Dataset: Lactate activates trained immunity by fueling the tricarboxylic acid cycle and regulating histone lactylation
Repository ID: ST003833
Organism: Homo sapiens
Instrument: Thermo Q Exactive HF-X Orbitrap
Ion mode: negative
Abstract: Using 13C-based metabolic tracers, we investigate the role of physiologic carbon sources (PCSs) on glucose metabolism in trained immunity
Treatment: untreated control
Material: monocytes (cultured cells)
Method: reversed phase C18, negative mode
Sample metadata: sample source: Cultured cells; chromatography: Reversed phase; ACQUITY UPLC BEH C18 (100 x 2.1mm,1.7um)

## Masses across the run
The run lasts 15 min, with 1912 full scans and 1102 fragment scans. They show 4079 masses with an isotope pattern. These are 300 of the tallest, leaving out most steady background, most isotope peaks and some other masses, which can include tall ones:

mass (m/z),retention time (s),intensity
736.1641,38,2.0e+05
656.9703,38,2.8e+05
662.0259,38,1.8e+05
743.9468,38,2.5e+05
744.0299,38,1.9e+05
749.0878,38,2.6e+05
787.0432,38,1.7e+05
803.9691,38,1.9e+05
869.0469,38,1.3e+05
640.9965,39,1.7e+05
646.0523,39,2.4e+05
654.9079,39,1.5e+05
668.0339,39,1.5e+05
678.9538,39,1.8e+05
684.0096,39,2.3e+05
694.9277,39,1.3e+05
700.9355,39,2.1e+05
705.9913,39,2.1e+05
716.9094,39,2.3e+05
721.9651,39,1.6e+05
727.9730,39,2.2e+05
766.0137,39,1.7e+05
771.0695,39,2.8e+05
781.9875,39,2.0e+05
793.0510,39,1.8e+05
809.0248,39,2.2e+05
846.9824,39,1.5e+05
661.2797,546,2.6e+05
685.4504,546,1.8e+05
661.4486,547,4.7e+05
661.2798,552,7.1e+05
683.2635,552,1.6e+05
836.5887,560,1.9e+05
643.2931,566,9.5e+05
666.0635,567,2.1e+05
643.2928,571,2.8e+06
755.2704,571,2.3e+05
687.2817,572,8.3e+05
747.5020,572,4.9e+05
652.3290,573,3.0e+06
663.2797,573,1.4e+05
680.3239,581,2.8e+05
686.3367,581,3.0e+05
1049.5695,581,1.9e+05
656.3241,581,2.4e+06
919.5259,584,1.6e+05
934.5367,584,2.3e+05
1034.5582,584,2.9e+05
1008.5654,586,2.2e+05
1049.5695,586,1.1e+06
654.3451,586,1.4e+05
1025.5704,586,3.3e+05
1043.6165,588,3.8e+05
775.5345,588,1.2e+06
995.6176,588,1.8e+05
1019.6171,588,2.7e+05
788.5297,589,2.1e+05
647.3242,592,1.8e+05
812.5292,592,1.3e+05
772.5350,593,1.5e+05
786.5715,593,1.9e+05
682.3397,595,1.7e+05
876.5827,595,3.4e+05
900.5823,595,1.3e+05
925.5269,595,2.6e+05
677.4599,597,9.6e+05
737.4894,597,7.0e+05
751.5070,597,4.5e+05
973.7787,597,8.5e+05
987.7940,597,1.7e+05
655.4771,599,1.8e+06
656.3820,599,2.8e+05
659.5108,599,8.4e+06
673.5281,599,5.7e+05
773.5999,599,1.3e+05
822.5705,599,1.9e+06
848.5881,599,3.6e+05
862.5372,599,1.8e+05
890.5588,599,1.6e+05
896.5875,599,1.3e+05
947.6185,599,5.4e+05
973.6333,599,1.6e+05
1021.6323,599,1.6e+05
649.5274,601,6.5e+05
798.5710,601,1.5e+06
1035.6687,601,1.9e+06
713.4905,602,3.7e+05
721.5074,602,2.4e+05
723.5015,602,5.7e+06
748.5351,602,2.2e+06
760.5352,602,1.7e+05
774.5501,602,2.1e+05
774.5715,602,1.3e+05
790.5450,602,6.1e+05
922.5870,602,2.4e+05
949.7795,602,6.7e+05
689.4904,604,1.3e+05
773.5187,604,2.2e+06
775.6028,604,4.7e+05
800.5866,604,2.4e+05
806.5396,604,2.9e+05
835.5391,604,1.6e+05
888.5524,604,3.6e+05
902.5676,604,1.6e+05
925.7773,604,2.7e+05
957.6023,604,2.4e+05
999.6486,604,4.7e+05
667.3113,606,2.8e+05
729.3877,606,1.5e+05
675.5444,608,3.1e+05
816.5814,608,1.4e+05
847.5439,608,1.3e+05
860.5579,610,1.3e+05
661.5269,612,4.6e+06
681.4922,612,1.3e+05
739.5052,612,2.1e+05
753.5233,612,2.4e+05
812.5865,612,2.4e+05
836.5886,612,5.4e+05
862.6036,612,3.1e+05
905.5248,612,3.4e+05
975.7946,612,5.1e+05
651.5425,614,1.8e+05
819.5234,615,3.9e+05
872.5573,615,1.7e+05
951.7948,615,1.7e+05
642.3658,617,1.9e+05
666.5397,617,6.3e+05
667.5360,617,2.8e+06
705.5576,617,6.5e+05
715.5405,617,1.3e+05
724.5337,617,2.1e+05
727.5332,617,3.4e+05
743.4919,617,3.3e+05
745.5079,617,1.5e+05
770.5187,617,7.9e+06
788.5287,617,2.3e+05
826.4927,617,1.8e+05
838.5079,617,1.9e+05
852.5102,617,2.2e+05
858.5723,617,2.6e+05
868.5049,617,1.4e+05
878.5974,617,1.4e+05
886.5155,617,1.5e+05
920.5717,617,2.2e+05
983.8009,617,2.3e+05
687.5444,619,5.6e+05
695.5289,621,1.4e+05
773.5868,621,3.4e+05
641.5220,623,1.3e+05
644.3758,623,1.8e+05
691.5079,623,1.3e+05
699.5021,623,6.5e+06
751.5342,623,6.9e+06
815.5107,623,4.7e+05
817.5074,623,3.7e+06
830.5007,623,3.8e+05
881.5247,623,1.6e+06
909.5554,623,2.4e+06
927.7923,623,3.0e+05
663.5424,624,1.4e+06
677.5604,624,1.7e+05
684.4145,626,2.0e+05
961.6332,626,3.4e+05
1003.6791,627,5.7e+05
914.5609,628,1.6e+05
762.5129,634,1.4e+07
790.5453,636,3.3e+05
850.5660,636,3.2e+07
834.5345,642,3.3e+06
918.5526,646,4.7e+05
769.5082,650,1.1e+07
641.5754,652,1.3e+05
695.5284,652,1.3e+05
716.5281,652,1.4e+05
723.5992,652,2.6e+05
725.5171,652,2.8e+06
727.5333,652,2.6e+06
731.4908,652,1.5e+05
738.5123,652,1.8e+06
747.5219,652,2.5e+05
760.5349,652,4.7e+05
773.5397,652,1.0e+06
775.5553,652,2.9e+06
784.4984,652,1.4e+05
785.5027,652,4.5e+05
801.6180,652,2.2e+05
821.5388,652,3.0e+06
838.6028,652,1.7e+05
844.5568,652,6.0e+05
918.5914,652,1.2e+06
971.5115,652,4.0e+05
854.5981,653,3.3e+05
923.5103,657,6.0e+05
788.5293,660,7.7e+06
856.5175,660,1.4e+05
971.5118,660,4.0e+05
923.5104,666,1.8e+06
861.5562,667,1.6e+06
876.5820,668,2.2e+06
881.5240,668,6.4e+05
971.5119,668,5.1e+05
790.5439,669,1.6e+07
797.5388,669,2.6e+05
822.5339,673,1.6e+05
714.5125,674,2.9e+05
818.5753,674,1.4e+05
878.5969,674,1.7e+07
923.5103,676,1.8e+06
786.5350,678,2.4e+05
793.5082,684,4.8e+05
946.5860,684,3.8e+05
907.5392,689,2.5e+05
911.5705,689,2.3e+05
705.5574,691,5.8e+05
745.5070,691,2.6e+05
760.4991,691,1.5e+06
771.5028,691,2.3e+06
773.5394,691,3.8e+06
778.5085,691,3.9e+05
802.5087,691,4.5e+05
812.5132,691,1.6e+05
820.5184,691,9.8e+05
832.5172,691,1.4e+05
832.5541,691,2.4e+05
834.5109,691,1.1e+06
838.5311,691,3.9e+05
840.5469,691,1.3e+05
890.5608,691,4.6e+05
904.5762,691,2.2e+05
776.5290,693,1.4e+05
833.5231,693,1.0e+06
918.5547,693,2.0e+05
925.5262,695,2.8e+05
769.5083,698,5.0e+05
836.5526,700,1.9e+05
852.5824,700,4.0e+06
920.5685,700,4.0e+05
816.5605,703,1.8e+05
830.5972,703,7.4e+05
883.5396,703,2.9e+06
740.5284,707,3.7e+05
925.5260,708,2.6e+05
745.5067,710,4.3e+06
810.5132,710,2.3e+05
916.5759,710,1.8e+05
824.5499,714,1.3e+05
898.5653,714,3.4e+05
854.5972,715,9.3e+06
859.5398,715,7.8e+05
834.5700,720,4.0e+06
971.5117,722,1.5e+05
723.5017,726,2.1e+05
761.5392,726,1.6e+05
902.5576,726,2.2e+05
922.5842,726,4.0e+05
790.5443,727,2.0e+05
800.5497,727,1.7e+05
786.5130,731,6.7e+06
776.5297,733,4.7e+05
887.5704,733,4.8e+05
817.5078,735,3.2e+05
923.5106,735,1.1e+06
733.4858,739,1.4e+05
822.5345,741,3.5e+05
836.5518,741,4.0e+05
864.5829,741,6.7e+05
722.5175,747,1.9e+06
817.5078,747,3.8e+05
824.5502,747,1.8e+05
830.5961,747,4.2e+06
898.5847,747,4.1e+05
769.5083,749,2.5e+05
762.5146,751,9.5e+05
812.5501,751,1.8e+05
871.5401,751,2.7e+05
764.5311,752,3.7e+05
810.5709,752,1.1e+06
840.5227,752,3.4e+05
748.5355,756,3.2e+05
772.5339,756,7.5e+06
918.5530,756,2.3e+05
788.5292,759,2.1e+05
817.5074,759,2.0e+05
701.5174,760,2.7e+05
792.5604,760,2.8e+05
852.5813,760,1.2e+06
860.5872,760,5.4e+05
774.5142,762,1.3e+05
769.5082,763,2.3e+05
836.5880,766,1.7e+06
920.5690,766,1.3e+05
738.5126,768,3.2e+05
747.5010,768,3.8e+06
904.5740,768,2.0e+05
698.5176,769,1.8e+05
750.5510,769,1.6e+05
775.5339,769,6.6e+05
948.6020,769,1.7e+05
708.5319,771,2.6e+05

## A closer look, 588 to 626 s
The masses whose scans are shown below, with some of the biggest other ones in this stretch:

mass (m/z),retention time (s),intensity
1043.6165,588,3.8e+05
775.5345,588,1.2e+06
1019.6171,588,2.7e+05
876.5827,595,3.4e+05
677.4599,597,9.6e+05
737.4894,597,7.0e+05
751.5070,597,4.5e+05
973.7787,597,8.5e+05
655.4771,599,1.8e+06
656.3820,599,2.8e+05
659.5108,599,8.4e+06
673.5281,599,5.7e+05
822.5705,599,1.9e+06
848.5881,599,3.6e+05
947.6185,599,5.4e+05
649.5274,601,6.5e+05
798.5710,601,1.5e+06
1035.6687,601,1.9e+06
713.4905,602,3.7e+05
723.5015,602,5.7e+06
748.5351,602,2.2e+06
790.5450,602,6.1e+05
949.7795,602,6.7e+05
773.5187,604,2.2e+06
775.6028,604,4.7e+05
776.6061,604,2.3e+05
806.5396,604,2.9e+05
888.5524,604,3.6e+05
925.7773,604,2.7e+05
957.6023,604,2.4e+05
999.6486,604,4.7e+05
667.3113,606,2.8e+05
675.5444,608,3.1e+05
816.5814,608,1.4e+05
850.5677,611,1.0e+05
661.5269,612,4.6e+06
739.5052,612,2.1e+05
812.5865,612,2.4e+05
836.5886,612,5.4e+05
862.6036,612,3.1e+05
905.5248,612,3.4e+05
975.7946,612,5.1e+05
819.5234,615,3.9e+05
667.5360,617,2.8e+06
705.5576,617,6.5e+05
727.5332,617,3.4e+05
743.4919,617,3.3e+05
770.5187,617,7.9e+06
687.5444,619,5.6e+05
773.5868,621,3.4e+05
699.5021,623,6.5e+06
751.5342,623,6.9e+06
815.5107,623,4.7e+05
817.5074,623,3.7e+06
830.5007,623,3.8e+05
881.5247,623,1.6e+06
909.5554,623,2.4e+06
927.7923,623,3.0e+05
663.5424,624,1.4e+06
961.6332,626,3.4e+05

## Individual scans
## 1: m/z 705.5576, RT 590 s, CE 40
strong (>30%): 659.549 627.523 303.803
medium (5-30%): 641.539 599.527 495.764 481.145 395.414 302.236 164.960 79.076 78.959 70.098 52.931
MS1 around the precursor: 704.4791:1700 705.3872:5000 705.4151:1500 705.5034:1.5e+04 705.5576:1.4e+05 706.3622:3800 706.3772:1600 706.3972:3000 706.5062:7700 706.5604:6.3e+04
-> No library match. No formula scored well. Precursor loses CH2O2 to 659.549, CH2O2 + H2O to 641.539.

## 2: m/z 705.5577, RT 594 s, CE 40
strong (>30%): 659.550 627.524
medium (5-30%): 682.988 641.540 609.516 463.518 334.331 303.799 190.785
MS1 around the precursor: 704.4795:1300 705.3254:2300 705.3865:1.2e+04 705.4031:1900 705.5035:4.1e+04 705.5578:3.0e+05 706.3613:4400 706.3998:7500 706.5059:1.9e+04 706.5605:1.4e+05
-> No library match. Candidate ion formulas, none certain: C38H78N2O7P-, score 0.17. Precursor loses CH2O2 to 659.550, CH2O2 + H2O to 641.540.

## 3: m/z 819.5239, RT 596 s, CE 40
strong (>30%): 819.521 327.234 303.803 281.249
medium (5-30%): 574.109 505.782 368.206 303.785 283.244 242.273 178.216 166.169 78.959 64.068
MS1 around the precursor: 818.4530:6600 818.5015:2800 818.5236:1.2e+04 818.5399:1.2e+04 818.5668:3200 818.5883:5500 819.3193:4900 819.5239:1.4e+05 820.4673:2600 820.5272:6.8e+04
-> Ion formula C46H76O10P-; adduct and structure open. Likely class: Glycerophospholipids.
Peak assignments:
  78.959: O3P-
  281.249: C18H33O2-
  283.244: C21H31-
  327.234: C22H31O2-
  819.521: C46H76O10P- (precursor)

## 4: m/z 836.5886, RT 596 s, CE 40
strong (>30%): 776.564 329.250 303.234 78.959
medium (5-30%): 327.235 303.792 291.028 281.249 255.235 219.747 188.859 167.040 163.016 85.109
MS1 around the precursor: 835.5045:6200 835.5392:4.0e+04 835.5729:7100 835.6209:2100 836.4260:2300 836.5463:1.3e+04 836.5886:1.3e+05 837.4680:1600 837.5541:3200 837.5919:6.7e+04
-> Likely the lipid PC O-38:6 (C46H82NO7P, [M+HCOO]-).
Peak assignments:
  78.959: O3P-
  163.016: C5H8O4P-
  281.249: C18H33O2-
  291.028: C10H12O8P-
  303.234: C20H31O2-
  327.235: C22H31O2-
  329.250: C22H33O2-
  776.564: C45H79NO7P-

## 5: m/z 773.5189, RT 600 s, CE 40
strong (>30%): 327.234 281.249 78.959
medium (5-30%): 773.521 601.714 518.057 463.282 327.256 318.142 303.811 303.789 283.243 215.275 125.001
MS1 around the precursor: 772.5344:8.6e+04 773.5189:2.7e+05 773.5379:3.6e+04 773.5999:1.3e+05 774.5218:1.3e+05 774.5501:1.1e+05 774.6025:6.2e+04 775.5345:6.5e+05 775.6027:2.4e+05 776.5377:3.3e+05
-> Likely formula C45H75O8P ([M-H]-, ion C45H74O8P-).
Peak assignments:
  78.959: O3P-
  125.001: C2H6O4P-
  281.249: C18H33O2-
  283.243: C21H31-
  327.234: C22H31O2-
  327.256: C19H35O4-
  463.282: C23H44O7P-
  773.521: C45H74O8P- (precursor)
Chance of each structure for C45H75O8P [M-H]-:
  CCC=CCC=CCC=CCC=CCC=CCC=CCCC(=O)OC(COC(=O)CCCCCCCC=CCCCCCCCC)COP(=O)(O)OCC (27%)
  CCC=CCC=CCC=CCC=CCC=CCC=CCCC(=O)OC(COC(=O)CCCCCCCC=CCCCCCCCCC)COP(=O)(O)OC (4%)
  CCC=CCC=CCC=CCC=CCC=CCC=CCCC(=O)OCC(COP(=O)(O)OCC)OC(=O)CCCCCCCC=CCCCCCCCC (in silico) (4%)
  CCC=CCC=CCC=CCC=CCC=CCCCC(=O)OC(COC(=O)CCCCCCCCCC=CCC=CCCCCC)COP(=O)(O)OCC (4%)
  other (61%)

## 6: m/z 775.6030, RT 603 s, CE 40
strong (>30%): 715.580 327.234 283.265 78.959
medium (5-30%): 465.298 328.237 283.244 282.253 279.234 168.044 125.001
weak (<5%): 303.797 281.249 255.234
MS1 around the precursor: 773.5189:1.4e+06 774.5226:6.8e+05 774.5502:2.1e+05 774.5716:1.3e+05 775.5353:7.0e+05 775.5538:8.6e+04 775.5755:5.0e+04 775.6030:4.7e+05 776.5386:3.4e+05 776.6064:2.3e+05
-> [M+HCOO]- of SM 36:1;O2, C41H83N2O6P.
Peak assignments:
  78.959: O3P-
  125.001: C2H6O4P-
  168.044: C4H11NO4P-
  255.234: C16H31O2-
  279.234: C18H31O2-
  281.249: C18H33O2-
  283.244: C21H31-
  283.265: C18H35O2-
  327.234: C22H31O2-
  465.298: C23H46O7P-
  715.580: C40H80N2O6P-

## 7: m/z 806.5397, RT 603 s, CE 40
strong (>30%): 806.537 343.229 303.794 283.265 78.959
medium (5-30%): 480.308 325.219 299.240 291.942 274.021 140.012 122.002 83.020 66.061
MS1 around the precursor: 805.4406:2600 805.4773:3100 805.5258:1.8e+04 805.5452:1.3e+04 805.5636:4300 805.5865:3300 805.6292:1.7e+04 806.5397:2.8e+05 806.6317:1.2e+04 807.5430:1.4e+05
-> Ion formula C45H77NO9P-; adduct and structure open.
Peak assignments:
  78.959: O3P-
  122.002: C2H5NO3P-
  140.012: C2H7NO4P-
  283.265: C18H35O2-
  299.240: C21H31O-
  325.219: C22H29O2-
  343.229: C22H31O3-
  480.308: C23H47NO7P-
  806.537: C45H77NO9P- (precursor)

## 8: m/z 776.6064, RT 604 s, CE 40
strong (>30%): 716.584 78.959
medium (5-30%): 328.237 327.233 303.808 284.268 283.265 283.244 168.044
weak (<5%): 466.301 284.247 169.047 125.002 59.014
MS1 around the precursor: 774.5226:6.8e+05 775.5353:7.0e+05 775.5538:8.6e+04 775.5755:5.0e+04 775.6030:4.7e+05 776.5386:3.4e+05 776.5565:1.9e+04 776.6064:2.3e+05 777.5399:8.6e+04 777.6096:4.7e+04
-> [M+HCOO]- of SM 36:1;O2, C41H83N2O6P. The selected precursor is its M+1 isotope peak. The spectrum may be mixed.

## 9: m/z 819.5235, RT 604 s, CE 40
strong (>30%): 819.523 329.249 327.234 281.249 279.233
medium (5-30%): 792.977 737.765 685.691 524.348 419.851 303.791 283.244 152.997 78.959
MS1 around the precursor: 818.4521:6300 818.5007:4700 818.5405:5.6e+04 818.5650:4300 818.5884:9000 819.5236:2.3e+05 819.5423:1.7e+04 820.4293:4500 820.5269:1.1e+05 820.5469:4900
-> phosphatidylglycerol (or its isomer BMP); PG 40:7; C46H77O10P; [M-H]-.
Peak assignments:
  78.959: O3P-
  152.997: C3H6O5P-
  279.233: C18H31O2-
  281.249: C18H33O2-
  283.244: C21H31-
  327.234: C22H31O2-
  329.249: C22H33O2-
  819.523: C46H76O10P- (precursor)

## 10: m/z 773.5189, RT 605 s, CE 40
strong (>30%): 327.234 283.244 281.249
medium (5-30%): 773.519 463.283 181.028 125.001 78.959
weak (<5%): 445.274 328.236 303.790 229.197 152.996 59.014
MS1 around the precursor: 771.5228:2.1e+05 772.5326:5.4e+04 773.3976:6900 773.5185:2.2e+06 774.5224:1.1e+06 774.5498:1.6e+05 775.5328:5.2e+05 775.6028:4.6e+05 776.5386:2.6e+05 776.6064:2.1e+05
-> Likely formula C45H75O8P ([M-H]-, ion C45H74O8P-).
Peak assignments:
  59.014: C2H3O2-
  78.959: O3P-
  125.001: C2H6O4P-
  181.028: C5H10O5P-
  281.249: C18H33O2-
  283.244: C21H31-
  327.234: C22H31O2-
  463.283: C23H44O7P-
  773.519: C45H74O8P- (precursor)
Chance of each structure for C45H75O8P [M-H]-:
  CCC=CCC=CCC=CCC=CCC=CCC=CCCC(=O)OC(COC(=O)CCCCCCCC=CCCCCCCCC)COP(=O)(O)OCC (27%)
  CCC=CCC=CCC=CCC=CCC=CCC=CCCC(=O)OC(COC(=O)CCCCCCCC=CCCCCCCCCC)COP(=O)(O)OC (4%)
  CCC=CCC=CCC=CCC=CCC=CCC=CCCC(=O)OCC(COP(=O)(O)OCC)OC(=O)CCCCCCCC=CCCCCCCCC (in silico) (4%)
  CCC=CCC=CCC=CCC=CCC=CCCCC(=O)OC(COC(=O)CCCCCCCCCC=CCC=CCCCCC)COP(=O)(O)OCC (4%)
  other (61%)

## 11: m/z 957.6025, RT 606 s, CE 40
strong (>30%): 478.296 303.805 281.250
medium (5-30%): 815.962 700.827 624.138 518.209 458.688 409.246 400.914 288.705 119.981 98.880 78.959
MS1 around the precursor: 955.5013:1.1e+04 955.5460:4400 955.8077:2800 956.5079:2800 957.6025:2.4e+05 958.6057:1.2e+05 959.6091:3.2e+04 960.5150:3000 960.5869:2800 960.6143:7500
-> Ion formula C46H91N2O14P2-; adduct and structure open. This ion alone may not settle the call.
Peak assignments:
  78.959: O3P-
  281.250: C18H33O2-

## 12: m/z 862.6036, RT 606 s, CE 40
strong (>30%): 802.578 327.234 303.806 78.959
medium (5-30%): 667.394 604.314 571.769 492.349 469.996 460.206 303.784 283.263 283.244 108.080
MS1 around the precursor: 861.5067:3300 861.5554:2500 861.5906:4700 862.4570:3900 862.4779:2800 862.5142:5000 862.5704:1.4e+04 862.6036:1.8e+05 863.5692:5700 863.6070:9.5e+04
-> Likely formula C48H84NO7P ([M+HCOO]-, ion C49H85NO9P-).
Peak assignments:
  78.959: O3P-
  283.244: C21H31-
  327.234: C22H31O2-
  460.206: C28H31NO3P-
  492.349: C32H46NO3-
  802.578: C47H81NO7P-

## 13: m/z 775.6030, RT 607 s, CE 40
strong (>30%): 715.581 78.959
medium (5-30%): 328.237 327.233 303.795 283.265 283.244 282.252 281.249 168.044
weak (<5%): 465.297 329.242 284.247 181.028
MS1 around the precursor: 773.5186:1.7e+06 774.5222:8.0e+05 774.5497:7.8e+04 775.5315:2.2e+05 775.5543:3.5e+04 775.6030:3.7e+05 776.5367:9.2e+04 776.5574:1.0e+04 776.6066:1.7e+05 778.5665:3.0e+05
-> sphingomyelin; SM 36:1;O2; C41H83N2O6P; [M+HCOO]-.
Peak assignments:
  78.959: O3P-
  168.044: C4H11NO4P-
  281.249: C18H33O2-
  283.244: C21H31-
  283.265: C18H35O2-
  327.233: C22H31O2-
  715.581: C40H80N2O6P-

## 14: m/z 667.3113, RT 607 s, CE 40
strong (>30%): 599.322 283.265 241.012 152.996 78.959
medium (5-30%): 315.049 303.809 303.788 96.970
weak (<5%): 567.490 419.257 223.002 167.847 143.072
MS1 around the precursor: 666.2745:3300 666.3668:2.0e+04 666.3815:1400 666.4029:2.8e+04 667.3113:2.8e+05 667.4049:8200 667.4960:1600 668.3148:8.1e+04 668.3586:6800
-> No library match. Candidate ion formulas, none certain: C30H52O14P-, score 0.48.

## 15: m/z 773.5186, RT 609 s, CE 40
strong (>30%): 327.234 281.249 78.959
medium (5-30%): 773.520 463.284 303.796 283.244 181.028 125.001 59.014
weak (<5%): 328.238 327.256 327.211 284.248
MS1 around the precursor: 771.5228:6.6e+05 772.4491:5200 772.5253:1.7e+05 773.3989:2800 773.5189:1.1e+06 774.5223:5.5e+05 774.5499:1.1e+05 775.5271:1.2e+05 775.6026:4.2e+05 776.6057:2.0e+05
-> Likely formula C45H75O8P ([M-H]-, ion C45H74O8P-).
Peak assignments:
  59.014: C2H3O2-
  78.959: O3P-
  125.001: C2H6O4P-
  181.028: C5H10O5P-
  281.249: C18H33O2-
  283.244: C21H31-
  327.234: C22H31O2-
  773.520: C45H74O8P- (precursor)
Chance of each structure for C45H75O8P [M-H]-:
  CCC=CCC=CCC=CCC=CCC=CCC=CCCC(=O)OC(COC(=O)CCCCCCCC=CCCCCCCCC)COP(=O)(O)OCC (27%)
  CCC=CCC=CCC=CCC=CCC=CCC=CCCC(=O)OC(COC(=O)CCCCCCCC=CCCCCCCCCC)COP(=O)(O)OC (4%)
  CCC=CCC=CCC=CCC=CCC=CCC=CCCC(=O)OCC(COP(=O)(O)OCC)OC(=O)CCCCCCCC=CCCCCCCCC (in silico) (4%)
  CCC=CCC=CCC=CCC=CCC=CCCCC(=O)OC(COC(=O)CCCCCCCCCC=CCC=CCCCCC)COP(=O)(O)OCC (4%)
  other (61%)

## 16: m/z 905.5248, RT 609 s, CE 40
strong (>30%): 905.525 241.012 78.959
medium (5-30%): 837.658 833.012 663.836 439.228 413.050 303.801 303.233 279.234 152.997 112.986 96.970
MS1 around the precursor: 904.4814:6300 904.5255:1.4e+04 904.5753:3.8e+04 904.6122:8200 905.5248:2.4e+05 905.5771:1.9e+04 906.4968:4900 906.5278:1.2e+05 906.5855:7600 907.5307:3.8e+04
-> Level 3: PI 20:4_20:4 | C49H79O13P | [M-H]-.
Peak assignments:
  78.959: O3P-
  96.970: H2O4P-
  152.997: C3H6O5P-
  241.012: C6H10O8P-
  279.234: C18H31O2-
  303.233: C20H31O2-
  413.050: C13H18O13P-
  905.525: C49H78O13P- (precursor)

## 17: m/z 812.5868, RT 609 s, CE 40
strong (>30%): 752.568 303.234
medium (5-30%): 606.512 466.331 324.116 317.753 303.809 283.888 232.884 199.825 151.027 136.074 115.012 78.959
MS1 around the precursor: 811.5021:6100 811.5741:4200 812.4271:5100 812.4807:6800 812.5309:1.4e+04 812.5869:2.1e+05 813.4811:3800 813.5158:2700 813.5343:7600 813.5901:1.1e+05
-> Ion formula C45H83NO9P-; adduct and structure open.
Peak assignments:
  78.959: O3P-
  303.234: C20H31O2-
  466.331: C23H49NO6P-
  606.512: C37H68NO5-

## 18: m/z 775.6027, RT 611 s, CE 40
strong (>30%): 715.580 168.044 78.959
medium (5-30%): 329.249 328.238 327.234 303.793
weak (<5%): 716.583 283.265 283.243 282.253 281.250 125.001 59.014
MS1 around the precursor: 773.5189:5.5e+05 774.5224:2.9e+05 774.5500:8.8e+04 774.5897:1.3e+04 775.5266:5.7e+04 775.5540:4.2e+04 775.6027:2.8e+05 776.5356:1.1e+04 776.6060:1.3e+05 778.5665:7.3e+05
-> Fragments are those of a sphingomyelin. Mass fits SM 36:1;O2, C41H83N2O6P, as [M+HCOO]-.
Peak assignments:
  78.959: O3P-
  168.044: C4H11NO4P-
  281.250: C18H33O2-
  327.234: C22H31O2-
  329.249: C22H33O2-
  715.580: C40H80N2O6P-

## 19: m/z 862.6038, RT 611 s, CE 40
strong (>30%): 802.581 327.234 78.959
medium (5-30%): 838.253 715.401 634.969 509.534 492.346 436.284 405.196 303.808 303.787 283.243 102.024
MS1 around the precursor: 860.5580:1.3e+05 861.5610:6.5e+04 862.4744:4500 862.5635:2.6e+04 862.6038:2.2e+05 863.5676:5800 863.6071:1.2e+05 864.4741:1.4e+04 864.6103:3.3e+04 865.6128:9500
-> Likely formula C48H84NO7P ([M+HCOO]-, ion C49H85NO9P-).
Peak assignments:
  78.959: O3P-
  283.243: C21H31-
  327.234: C22H31O2-
  436.284: C21H43NO6P-
  492.346: C25H51NO6P-
  802.581: C47H81NO7P-

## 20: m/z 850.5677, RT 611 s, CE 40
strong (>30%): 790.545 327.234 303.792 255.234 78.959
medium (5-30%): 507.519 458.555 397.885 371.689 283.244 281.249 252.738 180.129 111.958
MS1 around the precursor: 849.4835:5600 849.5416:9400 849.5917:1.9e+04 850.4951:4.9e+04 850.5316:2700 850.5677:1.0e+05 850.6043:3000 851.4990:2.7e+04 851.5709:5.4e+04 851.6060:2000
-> The fragments point to phosphatidylcholine: PC 16:0_22:6, C46H80NO8P, [M+HCOO]-.
Peak assignments:
  78.959: O3P-
  255.234: C16H31O2-
  281.249: C18H33O2-
  283.244: C21H31-
  327.234: C22H31O2-
  790.545: C45H77NO8P-

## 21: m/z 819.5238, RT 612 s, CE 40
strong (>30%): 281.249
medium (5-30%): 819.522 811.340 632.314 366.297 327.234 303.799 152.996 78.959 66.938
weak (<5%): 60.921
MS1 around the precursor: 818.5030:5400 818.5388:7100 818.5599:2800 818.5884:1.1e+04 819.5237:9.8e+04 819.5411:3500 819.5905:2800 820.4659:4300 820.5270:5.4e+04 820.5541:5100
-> Lipid: PG 18:1_22:6 (C46H77O10P, [M-H]-).
Peak assignments:
  78.959: O3P-
  152.996: C3H6O5P-
  281.249: C18H33O2-
  327.234: C22H31O2-
  819.522: C46H76O10P- (precursor)

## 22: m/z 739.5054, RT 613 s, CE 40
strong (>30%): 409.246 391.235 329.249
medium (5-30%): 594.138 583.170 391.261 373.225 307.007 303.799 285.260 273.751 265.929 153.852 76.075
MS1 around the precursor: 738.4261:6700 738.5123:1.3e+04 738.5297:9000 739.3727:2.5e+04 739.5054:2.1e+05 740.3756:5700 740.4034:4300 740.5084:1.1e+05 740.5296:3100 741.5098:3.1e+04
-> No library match. Candidate ion formulas, none certain: C42H67N4O7-, score 0.09.

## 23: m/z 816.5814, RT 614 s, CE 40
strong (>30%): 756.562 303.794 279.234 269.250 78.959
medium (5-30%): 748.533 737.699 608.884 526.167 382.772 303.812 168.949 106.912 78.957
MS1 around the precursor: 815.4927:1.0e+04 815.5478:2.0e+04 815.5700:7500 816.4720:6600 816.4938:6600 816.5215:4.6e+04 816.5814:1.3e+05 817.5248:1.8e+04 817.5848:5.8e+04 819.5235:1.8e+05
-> Lipid: PC 17:0_18:2 (C43H82NO8P, [M+HCOO]-).
Peak assignments:
  78.959: O3P-
  269.250: C17H33O2-
  279.234: C18H31O2-
  748.533: C43H75NO7P-

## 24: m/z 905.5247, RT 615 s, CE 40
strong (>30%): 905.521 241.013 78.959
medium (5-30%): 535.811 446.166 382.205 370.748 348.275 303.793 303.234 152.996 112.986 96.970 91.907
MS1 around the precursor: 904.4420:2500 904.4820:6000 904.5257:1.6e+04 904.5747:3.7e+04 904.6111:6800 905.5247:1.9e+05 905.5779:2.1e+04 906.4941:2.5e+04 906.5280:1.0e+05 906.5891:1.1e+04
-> The fragments point to phosphatidylinositol: PI 20:4_20:4, C49H79O13P, [M-H]-.
Peak assignments:
  78.959: O3P-
  96.970: H2O4P-
  152.996: C3H6O5P-
  241.013: C6H10O8P-
  303.234: C20H31O2-
  446.166: C27H27O4P-•
  905.521: C49H78O13P- (precursor)

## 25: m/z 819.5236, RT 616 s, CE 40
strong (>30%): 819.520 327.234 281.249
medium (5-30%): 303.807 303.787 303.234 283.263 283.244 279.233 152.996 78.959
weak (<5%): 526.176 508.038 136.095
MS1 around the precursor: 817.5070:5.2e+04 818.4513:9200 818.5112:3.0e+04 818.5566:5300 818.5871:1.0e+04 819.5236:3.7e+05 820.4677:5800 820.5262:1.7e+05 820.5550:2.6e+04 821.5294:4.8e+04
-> PG 18:1_22:6, C46H77O10P, [M-H]-; phosphatidylglycerol (or its isomer BMP) by its class-specific fragments.
Peak assignments:
  78.959: O3P-
  152.996: C3H6O5P-
  279.233: C18H31O2-
  281.249: C18H33O2-
  283.244: C21H31-
  283.263: C18H35O2-
  303.234: C20H31O2-
  327.234: C22H31O2-
  819.520: C46H76O10P- (precursor)

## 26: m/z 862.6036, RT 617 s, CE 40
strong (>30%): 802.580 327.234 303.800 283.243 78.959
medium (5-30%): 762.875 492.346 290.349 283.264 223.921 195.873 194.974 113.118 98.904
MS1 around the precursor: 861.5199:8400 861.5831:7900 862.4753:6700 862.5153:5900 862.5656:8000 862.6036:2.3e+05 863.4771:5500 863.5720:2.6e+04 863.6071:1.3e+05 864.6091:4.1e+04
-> Likely formula C48H84NO7P ([M+HCOO]-, ion C49H85NO9P-).
Peak assignments:
  78.959: O3P-
  283.243: C21H31-
  283.264: C18H35O2-
  327.234: C22H31O2-
  492.346: C25H51NO6P-
  802.580: C47H81NO7P-

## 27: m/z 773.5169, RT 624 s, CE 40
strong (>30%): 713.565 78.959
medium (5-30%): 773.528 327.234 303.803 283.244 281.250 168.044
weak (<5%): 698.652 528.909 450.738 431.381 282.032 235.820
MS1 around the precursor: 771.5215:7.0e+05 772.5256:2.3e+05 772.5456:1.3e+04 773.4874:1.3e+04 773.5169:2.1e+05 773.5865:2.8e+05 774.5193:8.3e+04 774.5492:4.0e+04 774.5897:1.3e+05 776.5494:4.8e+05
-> Likely formula C43H77O8P ([M+Na-2H]-, ion C43H75NaO8P-). Likely class: Glycerophospholipids. This ion alone may not settle the call.
Peak assignments:
  78.959: O3P-
  168.044: C8H8O4-•
  281.250: C18H33O2-
  283.244: C21H31-
  327.234: C22H31O2-

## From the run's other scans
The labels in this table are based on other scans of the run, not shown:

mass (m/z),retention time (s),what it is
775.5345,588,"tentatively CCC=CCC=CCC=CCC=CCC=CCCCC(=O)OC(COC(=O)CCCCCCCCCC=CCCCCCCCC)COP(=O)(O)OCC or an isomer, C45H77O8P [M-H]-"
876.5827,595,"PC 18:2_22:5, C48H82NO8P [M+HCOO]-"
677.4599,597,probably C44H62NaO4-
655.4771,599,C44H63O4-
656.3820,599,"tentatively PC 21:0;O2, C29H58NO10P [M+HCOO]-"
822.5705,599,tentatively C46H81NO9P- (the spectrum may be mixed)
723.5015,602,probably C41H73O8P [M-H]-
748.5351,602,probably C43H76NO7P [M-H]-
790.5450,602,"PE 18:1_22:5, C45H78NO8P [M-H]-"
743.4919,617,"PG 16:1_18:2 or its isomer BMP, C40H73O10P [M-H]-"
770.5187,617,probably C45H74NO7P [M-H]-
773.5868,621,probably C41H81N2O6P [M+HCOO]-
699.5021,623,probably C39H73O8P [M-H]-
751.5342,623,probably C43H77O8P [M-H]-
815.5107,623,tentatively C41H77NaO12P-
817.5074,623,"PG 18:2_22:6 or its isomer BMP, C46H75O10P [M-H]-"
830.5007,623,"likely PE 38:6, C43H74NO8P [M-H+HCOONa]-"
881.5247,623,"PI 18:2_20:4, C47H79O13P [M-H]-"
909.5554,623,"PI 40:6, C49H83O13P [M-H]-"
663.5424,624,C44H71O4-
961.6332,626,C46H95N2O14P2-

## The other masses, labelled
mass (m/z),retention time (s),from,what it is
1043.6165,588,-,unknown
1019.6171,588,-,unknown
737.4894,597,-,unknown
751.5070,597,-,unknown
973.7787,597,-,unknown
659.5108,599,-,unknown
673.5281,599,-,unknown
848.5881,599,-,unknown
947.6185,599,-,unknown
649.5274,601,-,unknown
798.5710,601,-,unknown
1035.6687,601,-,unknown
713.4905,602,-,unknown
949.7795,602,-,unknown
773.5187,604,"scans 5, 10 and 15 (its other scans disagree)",probably C45H75O8P [M-H]-
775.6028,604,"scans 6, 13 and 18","SM 36:1;O2, C41H83N2O6P [M+HCOO]-"
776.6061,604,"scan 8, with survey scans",probably an isotope peak of 775.6028
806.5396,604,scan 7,C45H77NO9P-
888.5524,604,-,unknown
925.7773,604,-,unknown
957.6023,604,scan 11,probably C46H91N2O14P2-
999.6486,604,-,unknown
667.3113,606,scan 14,unknown
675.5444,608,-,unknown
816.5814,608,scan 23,"PC 17:0_18:2, C43H82NO8P [M+HCOO]-"
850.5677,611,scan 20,"PC 16:0_22:6, C46H80NO8P [M+HCOO]-"
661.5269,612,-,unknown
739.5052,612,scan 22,unknown
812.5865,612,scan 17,C45H83NO9P-
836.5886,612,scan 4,"likely PC O-38:6, C46H82NO7P [M+HCOO]-"
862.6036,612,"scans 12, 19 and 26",probably C48H84NO7P [M+HCOO]-
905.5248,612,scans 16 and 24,"PI 20:4_20:4, C49H79O13P [M-H]-"
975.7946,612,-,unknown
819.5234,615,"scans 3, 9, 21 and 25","PG 40:7 or its isomer BMP, C46H77O10P [M-H]-"
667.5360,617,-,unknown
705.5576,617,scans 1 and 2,unknown
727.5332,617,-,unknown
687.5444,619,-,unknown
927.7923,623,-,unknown